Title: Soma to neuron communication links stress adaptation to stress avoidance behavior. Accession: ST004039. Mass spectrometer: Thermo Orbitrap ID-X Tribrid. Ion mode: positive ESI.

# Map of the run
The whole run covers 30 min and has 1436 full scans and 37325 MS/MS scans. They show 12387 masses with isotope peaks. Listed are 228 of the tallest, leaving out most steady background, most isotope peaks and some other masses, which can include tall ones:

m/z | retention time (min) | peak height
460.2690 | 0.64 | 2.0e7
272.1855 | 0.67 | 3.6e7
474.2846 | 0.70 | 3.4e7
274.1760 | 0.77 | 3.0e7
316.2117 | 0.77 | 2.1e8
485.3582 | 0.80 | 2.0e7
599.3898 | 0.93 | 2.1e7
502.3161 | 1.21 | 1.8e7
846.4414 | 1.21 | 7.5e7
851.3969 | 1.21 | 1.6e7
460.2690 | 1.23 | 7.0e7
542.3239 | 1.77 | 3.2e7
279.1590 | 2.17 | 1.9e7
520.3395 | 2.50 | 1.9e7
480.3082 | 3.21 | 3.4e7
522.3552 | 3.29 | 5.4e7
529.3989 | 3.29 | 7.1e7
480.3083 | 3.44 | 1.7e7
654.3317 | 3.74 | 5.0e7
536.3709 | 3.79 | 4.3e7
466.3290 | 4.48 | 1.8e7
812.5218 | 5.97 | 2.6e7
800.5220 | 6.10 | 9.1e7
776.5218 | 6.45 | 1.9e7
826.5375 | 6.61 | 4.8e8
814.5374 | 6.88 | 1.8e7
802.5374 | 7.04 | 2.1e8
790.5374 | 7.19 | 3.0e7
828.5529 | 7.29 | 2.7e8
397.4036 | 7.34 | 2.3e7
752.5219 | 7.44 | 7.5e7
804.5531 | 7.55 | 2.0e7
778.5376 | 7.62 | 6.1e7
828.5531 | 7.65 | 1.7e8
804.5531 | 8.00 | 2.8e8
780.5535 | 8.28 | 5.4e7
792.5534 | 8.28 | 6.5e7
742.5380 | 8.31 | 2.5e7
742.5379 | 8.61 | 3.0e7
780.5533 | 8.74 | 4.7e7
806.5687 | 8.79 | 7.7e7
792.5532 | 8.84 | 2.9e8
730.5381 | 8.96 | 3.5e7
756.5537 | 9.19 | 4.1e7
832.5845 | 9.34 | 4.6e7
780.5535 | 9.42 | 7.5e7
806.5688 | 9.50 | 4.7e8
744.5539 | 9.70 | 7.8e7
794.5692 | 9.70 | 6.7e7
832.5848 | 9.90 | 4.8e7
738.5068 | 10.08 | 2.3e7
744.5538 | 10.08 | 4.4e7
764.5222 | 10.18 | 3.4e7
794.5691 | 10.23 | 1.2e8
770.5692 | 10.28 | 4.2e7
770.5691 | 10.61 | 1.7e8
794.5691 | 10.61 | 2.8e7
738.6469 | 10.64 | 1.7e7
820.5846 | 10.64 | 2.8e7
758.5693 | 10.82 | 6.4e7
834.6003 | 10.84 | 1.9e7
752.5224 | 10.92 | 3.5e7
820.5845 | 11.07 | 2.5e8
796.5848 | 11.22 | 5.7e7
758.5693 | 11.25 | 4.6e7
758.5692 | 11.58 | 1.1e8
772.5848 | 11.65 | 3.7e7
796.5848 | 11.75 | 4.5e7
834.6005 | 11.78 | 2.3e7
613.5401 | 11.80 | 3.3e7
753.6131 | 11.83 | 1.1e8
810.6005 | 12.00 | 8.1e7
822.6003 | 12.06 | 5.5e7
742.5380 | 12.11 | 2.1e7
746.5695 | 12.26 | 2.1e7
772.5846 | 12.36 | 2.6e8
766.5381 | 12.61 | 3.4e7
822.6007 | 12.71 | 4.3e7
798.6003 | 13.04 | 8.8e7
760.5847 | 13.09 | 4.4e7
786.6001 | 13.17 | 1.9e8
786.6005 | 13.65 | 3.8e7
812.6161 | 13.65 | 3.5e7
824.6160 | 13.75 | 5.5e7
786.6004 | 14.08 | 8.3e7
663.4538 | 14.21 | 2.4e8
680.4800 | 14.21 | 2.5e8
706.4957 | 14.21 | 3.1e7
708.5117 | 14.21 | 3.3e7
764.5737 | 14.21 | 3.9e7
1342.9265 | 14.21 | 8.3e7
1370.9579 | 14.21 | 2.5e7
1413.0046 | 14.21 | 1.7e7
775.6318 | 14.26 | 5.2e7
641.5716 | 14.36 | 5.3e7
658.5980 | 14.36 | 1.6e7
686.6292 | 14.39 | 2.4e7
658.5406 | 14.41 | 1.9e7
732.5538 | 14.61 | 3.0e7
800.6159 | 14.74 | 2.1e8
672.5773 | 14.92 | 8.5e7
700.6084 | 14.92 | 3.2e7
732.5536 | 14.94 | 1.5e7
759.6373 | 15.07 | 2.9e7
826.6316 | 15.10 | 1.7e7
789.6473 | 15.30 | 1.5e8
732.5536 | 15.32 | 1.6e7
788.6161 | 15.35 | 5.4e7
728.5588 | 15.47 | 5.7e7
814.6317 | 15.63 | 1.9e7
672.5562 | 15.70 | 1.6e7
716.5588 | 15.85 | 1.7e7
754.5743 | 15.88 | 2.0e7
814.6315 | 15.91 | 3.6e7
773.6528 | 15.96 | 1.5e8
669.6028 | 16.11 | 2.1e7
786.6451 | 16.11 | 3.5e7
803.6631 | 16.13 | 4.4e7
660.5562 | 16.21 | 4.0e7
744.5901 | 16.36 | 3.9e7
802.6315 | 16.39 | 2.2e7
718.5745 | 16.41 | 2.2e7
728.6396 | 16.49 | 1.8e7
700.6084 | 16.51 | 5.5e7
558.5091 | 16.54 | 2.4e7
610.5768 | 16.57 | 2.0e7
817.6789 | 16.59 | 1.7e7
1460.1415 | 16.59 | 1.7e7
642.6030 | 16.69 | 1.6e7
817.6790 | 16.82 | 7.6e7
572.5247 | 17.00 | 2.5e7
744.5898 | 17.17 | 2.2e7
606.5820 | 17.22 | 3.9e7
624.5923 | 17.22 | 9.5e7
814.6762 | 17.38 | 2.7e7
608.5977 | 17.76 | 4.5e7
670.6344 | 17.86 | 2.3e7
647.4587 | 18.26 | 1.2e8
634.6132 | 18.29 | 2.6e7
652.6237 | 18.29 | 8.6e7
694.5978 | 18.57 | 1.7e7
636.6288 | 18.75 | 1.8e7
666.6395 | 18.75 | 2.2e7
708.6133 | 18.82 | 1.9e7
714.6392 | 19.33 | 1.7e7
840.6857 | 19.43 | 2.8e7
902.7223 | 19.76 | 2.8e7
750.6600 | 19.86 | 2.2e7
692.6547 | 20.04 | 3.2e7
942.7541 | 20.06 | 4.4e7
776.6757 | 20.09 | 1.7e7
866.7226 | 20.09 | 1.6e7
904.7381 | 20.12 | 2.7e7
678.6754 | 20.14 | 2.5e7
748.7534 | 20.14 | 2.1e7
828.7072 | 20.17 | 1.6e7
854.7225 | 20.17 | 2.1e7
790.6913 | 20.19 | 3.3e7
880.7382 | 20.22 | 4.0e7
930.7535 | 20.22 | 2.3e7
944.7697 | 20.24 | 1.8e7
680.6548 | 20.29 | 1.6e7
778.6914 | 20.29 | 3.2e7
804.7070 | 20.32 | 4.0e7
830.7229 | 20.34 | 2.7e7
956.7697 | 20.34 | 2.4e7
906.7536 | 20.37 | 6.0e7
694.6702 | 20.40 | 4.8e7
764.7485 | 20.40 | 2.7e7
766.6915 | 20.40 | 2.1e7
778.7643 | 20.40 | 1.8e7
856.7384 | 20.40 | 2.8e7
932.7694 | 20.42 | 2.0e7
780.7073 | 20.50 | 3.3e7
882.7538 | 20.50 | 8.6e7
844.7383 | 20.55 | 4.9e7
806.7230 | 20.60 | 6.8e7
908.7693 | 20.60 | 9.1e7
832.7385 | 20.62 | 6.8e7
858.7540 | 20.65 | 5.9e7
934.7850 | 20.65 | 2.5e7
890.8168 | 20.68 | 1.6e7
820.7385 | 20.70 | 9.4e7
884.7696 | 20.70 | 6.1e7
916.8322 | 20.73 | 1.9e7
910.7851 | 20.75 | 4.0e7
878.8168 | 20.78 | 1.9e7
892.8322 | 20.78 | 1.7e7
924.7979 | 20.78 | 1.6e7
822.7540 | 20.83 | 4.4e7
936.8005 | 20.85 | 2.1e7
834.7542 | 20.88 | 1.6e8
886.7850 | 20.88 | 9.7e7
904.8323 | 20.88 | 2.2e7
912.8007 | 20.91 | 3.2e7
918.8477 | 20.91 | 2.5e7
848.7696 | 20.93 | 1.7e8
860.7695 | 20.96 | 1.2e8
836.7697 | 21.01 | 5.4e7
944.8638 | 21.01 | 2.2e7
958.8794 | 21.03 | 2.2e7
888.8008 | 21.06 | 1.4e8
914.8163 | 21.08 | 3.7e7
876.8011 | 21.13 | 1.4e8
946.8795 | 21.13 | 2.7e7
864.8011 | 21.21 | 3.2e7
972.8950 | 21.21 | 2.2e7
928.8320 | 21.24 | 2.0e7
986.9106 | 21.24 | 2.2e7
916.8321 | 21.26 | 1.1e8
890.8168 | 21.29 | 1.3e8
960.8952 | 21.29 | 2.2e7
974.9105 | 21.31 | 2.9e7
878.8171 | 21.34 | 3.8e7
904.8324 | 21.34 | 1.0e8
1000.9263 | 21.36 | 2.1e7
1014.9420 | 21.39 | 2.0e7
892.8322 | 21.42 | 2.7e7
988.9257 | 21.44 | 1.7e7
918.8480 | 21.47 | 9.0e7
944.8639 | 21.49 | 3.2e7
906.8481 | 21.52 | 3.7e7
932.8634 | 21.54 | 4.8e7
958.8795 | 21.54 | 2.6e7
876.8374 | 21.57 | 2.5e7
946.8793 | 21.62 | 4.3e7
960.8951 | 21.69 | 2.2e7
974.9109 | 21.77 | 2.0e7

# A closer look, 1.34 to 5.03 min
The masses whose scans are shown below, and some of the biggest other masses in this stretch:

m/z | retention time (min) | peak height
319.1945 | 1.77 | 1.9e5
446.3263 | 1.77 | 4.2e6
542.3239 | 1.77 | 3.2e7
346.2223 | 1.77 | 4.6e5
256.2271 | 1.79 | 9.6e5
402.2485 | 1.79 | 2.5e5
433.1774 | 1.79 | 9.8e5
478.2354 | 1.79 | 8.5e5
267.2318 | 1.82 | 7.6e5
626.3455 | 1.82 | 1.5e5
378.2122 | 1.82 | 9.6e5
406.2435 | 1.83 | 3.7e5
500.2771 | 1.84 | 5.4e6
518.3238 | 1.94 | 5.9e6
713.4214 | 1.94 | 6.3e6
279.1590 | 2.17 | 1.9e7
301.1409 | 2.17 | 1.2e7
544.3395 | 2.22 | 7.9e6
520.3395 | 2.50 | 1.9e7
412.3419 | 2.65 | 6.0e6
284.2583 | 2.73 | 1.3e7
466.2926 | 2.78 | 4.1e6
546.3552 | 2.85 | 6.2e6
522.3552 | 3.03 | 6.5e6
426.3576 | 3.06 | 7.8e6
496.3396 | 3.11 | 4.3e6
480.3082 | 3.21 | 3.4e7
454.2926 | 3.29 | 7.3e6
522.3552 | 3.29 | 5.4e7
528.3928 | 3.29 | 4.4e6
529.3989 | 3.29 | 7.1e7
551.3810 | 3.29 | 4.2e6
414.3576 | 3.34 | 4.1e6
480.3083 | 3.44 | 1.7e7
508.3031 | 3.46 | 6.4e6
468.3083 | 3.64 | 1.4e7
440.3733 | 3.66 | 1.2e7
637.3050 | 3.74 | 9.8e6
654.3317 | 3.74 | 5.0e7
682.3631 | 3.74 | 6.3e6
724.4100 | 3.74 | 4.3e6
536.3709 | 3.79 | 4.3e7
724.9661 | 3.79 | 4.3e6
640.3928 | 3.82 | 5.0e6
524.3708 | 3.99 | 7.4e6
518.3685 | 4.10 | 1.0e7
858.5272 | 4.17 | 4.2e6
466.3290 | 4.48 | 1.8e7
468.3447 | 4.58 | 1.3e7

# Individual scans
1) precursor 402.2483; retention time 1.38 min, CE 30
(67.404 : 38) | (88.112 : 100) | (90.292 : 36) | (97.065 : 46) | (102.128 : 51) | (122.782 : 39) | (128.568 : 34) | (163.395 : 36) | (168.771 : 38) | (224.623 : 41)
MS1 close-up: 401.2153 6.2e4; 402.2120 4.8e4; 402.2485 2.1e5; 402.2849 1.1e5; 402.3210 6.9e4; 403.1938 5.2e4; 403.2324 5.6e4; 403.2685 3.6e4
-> Ion formula probably C20H36NO7+. This ion alone may not settle the call. Some main peaks are unassigned, so the spectrum may be mixed. The spectrum may be mixed.

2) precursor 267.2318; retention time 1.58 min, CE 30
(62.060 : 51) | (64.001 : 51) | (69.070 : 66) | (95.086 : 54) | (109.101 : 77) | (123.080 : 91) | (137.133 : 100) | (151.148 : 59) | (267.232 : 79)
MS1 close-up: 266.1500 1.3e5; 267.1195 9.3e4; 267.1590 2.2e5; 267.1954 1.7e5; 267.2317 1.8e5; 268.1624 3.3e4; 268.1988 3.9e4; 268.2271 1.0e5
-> Tentatively Hydroprene, CCOC(=O)C=C(C)C=CCC(C)CCCC(C)C (C17H30O2, [M+H]+). The spectrum may be mixed.
Peaks: m/z 267.232 precursor; m/z 151.148 C11H19+; m/z 137.133 C10H17+; m/z 123.080 C8H11O+; m/z 109.101 C8H13+; m/z 95.086 C7H11+; m/z 69.070 C5H9+
Chance of each structure for C17H30O2 [M+H]+: Hydroprene, CCOC(=O)C=C(C)C=CCC(C)CCCC(C)C (0.65); 4-dodecyl-2-methyl-2H-furan-5-one, CCCCCCCCCCCCC1=CC(C)OC1=O (0.06); methyl 3,7,11-trimethyltrideca-2,4-dienoate, CCC(C)CCCC(C)CC=CC(C)=CC(=O)OC (0.03); other (0.26)

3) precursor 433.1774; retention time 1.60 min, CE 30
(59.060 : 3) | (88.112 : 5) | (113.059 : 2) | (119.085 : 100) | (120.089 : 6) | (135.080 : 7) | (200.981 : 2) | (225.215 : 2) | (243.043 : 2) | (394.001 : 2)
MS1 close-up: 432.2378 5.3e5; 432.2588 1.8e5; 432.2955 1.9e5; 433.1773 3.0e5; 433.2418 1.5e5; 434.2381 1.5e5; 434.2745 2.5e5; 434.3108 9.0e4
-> Fragments with one fitting formula: 135.080 C9H11O+, 119.085 C9H11+. The spectrum may be mixed.

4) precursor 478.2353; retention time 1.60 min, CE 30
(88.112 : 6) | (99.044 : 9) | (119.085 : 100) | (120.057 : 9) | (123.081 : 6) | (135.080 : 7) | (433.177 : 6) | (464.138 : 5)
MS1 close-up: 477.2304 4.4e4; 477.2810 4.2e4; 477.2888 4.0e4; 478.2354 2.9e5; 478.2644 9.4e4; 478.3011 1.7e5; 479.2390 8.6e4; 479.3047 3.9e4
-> Tentative formulas, best first: C25H37NO6P+ 0.53; C26H37ClNO5+ 0.18. If right, neutral C25H36NO6P, [M+H]+. Assuming C25H37NO6P+: assigned product ions: 433.177 C23H30O6P+, 135.080 C9H11O+, 123.081 C8H11O+, 119.085 C9H11+, 99.044 C5H7O2+, 88.112 C5H14N+. The spectrum may be mixed.

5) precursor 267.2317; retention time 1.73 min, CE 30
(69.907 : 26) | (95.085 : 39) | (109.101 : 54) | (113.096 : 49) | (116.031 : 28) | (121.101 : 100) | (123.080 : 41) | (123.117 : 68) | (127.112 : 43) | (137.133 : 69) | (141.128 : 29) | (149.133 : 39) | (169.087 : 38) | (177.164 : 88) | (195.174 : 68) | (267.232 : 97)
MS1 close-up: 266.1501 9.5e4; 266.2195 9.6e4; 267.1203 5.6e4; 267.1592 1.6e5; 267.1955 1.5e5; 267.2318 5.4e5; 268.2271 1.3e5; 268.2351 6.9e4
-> The ion is C17H31O2+.
Peaks: m/z 267.232 precursor; m/z 195.174 C13H23O+ (C4H8O lost); m/z 177.164 C13H21+ (C4H10O2 lost); m/z 141.128 C9H17O+; m/z 137.133 C10H17+; m/z 127.112 C8H15O+; m/z 123.117 C9H15+; m/z 123.080 C8H11O+; m/z 121.101 C9H13+; m/z 113.096 C7H13O+; m/z 109.101 C8H13+; m/z 95.085 C7H11+

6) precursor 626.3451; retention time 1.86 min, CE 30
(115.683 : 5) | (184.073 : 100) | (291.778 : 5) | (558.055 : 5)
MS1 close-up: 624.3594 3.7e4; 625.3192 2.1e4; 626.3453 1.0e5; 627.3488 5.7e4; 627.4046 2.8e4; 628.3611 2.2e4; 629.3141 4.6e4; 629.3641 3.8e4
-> C32H53NO9P+; most likely C32H52NO9P as [M+H]+. No structure assigned.
Peaks: m/z 184.073 C5H15NO4P+

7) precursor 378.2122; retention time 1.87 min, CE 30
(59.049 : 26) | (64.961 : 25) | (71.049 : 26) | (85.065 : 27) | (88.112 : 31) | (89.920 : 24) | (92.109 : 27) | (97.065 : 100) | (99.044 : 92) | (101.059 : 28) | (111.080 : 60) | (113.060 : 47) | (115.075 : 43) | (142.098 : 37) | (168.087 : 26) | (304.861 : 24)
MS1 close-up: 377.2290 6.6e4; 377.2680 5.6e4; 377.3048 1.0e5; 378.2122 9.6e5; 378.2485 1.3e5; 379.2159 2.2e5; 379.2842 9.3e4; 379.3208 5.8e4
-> Ion formula probably C17H32NO8+. A better scan would help confirm this.
Peaks: m/z 168.087 C5H14NO5+; m/z 115.075 C6H11O2+; m/z 113.060 C6H9O2+; m/z 111.080 C7H11O+; m/z 101.059 C5H9O2+; m/z 99.044 C5H7O2+; m/z 97.065 C6H9O+; m/z 85.065 C5H9O+; m/z 71.049 C4H7O+; m/z 59.049 C3H7O+

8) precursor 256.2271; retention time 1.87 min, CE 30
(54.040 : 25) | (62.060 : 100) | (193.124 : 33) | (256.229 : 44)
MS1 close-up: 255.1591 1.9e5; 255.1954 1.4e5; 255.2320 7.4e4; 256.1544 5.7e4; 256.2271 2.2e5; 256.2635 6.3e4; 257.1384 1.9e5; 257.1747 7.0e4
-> Ion formula probably C15H30NO2+.
Peaks: m/z 256.229 precursor; m/z 62.060 C2H8NO+

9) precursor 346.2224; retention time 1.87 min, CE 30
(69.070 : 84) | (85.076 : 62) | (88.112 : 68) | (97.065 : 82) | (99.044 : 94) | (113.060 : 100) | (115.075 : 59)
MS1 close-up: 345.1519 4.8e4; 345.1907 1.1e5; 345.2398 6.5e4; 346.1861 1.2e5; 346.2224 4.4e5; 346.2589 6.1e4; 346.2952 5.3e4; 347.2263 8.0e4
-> Ion formula probably C17H32NO6+.
Peaks: m/z 115.075 C6H11O2+; m/z 113.060 C6H9O2+; m/z 99.044 C5H7O2+; m/z 97.065 C6H9O+; m/z 88.112 C5H14N+; m/z 69.070 C5H9+

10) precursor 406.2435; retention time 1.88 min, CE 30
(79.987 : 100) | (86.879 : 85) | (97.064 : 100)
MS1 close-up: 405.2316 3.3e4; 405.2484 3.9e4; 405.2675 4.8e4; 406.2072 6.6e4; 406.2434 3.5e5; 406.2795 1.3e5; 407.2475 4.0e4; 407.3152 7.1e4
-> Ion formula probably C19H36NO8+. A better scan would help confirm this.

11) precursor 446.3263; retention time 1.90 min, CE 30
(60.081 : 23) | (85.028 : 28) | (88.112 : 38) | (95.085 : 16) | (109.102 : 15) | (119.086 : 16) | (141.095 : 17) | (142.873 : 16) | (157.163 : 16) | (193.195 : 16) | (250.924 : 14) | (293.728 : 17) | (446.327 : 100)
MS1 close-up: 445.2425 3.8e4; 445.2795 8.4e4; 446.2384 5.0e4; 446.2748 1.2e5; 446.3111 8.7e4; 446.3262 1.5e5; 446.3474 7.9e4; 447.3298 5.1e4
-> Ion formula probably C27H44NO4+. The spectrum may be mixed.
Peaks: m/z 446.327 precursor; m/z 193.195 C14H25+; m/z 119.086 C9H11+; m/z 109.102 C8H13+; m/z 95.085 C7H11+; m/z 88.112 C5H14N+; m/z 85.028 C4H5O2+; m/z 60.081 C3H10N+

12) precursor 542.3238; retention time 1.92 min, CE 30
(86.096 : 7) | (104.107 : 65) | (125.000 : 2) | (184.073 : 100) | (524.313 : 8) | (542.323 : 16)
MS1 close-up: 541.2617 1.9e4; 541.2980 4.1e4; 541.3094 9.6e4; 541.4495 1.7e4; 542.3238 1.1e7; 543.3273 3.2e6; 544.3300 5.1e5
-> Lipid: LPC 20:5 (C28H48NO7P, [M+H]+).
Peaks: m/z 542.323 precursor; m/z 524.313 C28H47NO6P+ (H2O lost); m/z 184.073 C5H15NO4P+; m/z 104.107 C5H14NO+; m/z 86.096 C5H12N+

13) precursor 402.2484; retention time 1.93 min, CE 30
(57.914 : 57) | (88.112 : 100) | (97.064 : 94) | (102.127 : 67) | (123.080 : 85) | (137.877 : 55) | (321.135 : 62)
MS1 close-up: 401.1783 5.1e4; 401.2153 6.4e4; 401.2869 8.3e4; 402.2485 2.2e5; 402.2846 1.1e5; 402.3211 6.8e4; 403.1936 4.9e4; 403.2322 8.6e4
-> Ion formula probably C20H36NO7+. A better scan would help confirm this. The spectrum may be mixed.
Peaks: m/z 123.080 C8H11O+; m/z 102.127 C6H16N+; m/z 97.064 C6H9O+; m/z 88.112 C5H14N+

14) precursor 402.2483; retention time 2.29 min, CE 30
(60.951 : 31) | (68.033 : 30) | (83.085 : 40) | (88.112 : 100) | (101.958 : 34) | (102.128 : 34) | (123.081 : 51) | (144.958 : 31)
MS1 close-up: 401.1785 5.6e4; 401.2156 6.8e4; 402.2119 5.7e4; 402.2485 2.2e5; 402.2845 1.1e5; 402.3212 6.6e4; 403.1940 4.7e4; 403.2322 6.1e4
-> Ion formula probably C20H36NO7+. This ion alone may not settle the call. The spectrum may be mixed.
Peaks: m/z 123.081 C8H11O+; m/z 102.128 C6H16N+; m/z 88.112 C5H14N+; m/z 83.085 C6H11+

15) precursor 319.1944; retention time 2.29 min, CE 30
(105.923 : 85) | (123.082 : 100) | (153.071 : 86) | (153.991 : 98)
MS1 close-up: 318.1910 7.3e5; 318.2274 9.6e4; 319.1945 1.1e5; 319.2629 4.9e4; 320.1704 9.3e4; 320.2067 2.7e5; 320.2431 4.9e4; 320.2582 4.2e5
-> Ion formula probably C15H28NO6+. What was isolated is the M+1 isotope of that ion. The spectrum may be mixed.

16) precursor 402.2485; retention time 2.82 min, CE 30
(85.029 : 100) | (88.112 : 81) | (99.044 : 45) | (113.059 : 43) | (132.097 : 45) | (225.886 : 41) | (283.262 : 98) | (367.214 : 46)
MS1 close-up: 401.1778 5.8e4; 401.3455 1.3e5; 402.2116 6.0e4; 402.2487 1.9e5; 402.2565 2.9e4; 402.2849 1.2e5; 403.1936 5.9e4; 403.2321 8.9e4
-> Ion formula probably C20H36NO7+. This ion alone may not settle the call. The spectrum may be mixed.
Peaks: m/z 283.262 C18H35O2+; m/z 113.059 C6H9O2+; m/z 99.044 C5H7O2+; m/z 88.112 C5H14N+; m/z 85.029 C4H5O2+

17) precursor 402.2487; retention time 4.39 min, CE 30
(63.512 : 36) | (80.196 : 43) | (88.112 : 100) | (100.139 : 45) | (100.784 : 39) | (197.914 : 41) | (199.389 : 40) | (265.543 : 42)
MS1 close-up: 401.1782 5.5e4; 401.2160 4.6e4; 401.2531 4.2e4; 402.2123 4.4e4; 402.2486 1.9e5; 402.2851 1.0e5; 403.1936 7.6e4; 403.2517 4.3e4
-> Ion formula probably C20H36NO7+. A better scan would help confirm this. Some main peaks are unassigned, so the spectrum may be mixed. The spectrum may be mixed.

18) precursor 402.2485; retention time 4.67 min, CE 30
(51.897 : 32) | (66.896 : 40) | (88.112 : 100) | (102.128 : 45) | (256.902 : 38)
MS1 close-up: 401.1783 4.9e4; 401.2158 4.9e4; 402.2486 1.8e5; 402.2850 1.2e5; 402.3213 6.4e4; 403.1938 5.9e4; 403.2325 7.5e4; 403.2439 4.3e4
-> Ion formula probably C20H36NO7+. This ion alone may not settle the call. The spectrum may be mixed.
Peaks: m/z 102.128 C6H16N+; m/z 88.112 C5H14N+

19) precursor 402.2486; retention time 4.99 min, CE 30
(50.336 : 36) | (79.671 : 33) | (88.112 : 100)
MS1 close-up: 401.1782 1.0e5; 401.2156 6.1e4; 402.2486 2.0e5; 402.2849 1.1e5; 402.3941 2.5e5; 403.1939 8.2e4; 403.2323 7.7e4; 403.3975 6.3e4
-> Ion formula probably C20H36NO7+. This ion alone may not settle the call. The spectrum may be mixed.
Peaks: m/z 88.112 C5H14N+

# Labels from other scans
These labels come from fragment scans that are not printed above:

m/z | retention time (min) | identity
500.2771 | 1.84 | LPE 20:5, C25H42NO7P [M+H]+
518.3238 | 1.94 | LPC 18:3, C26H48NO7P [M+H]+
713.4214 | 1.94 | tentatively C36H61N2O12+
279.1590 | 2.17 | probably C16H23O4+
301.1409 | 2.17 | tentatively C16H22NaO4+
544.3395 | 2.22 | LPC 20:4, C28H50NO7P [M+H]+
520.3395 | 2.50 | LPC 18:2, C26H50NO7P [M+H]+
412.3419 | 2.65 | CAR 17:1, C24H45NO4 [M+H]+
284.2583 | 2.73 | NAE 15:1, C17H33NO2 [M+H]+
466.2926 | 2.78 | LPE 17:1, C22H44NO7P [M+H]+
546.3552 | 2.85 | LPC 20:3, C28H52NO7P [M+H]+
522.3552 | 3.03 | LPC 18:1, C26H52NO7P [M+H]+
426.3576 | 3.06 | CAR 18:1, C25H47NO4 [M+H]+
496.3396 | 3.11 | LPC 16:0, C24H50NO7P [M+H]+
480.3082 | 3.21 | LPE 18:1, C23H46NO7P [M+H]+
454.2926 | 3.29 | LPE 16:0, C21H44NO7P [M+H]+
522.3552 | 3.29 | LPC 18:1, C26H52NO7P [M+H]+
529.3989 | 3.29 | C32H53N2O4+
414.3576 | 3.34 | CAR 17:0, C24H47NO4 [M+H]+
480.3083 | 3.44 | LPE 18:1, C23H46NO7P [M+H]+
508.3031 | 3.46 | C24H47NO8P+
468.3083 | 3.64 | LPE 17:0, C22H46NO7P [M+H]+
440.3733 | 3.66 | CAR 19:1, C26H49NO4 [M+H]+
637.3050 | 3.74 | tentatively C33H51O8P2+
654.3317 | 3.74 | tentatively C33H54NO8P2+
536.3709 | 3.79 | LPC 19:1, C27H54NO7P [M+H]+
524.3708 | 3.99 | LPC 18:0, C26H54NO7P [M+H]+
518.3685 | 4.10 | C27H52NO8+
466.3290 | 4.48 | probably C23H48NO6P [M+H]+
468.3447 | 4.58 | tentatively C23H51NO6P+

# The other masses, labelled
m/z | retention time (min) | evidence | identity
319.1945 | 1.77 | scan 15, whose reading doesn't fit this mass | not assigned
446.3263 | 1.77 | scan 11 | tentatively C27H44NO4+ (the spectrum may be mixed)
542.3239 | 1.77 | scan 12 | LPC 20:5, C28H48NO7P [M+H]+
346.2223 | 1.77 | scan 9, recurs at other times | tentatively C17H32NO6+ (perhaps background, or a peak's tail)
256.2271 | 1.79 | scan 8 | tentatively C15H30NO2+
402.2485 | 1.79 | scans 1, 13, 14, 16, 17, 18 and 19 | tentatively C20H36NO7+ (the spectrum may be mixed)
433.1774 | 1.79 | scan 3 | not assigned
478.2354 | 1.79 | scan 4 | not assigned
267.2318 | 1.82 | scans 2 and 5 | tentatively Hydroprene, C17H30O2 [M+H]+ (the spectrum may be mixed)
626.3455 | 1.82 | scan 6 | probably C32H52NO9P [M+H]+
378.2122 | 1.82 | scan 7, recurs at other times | tentatively C17H32NO8+ (perhaps background, or a peak's tail)
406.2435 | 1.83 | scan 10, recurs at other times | tentatively C19H36NO8+ (perhaps background, or a peak's tail)
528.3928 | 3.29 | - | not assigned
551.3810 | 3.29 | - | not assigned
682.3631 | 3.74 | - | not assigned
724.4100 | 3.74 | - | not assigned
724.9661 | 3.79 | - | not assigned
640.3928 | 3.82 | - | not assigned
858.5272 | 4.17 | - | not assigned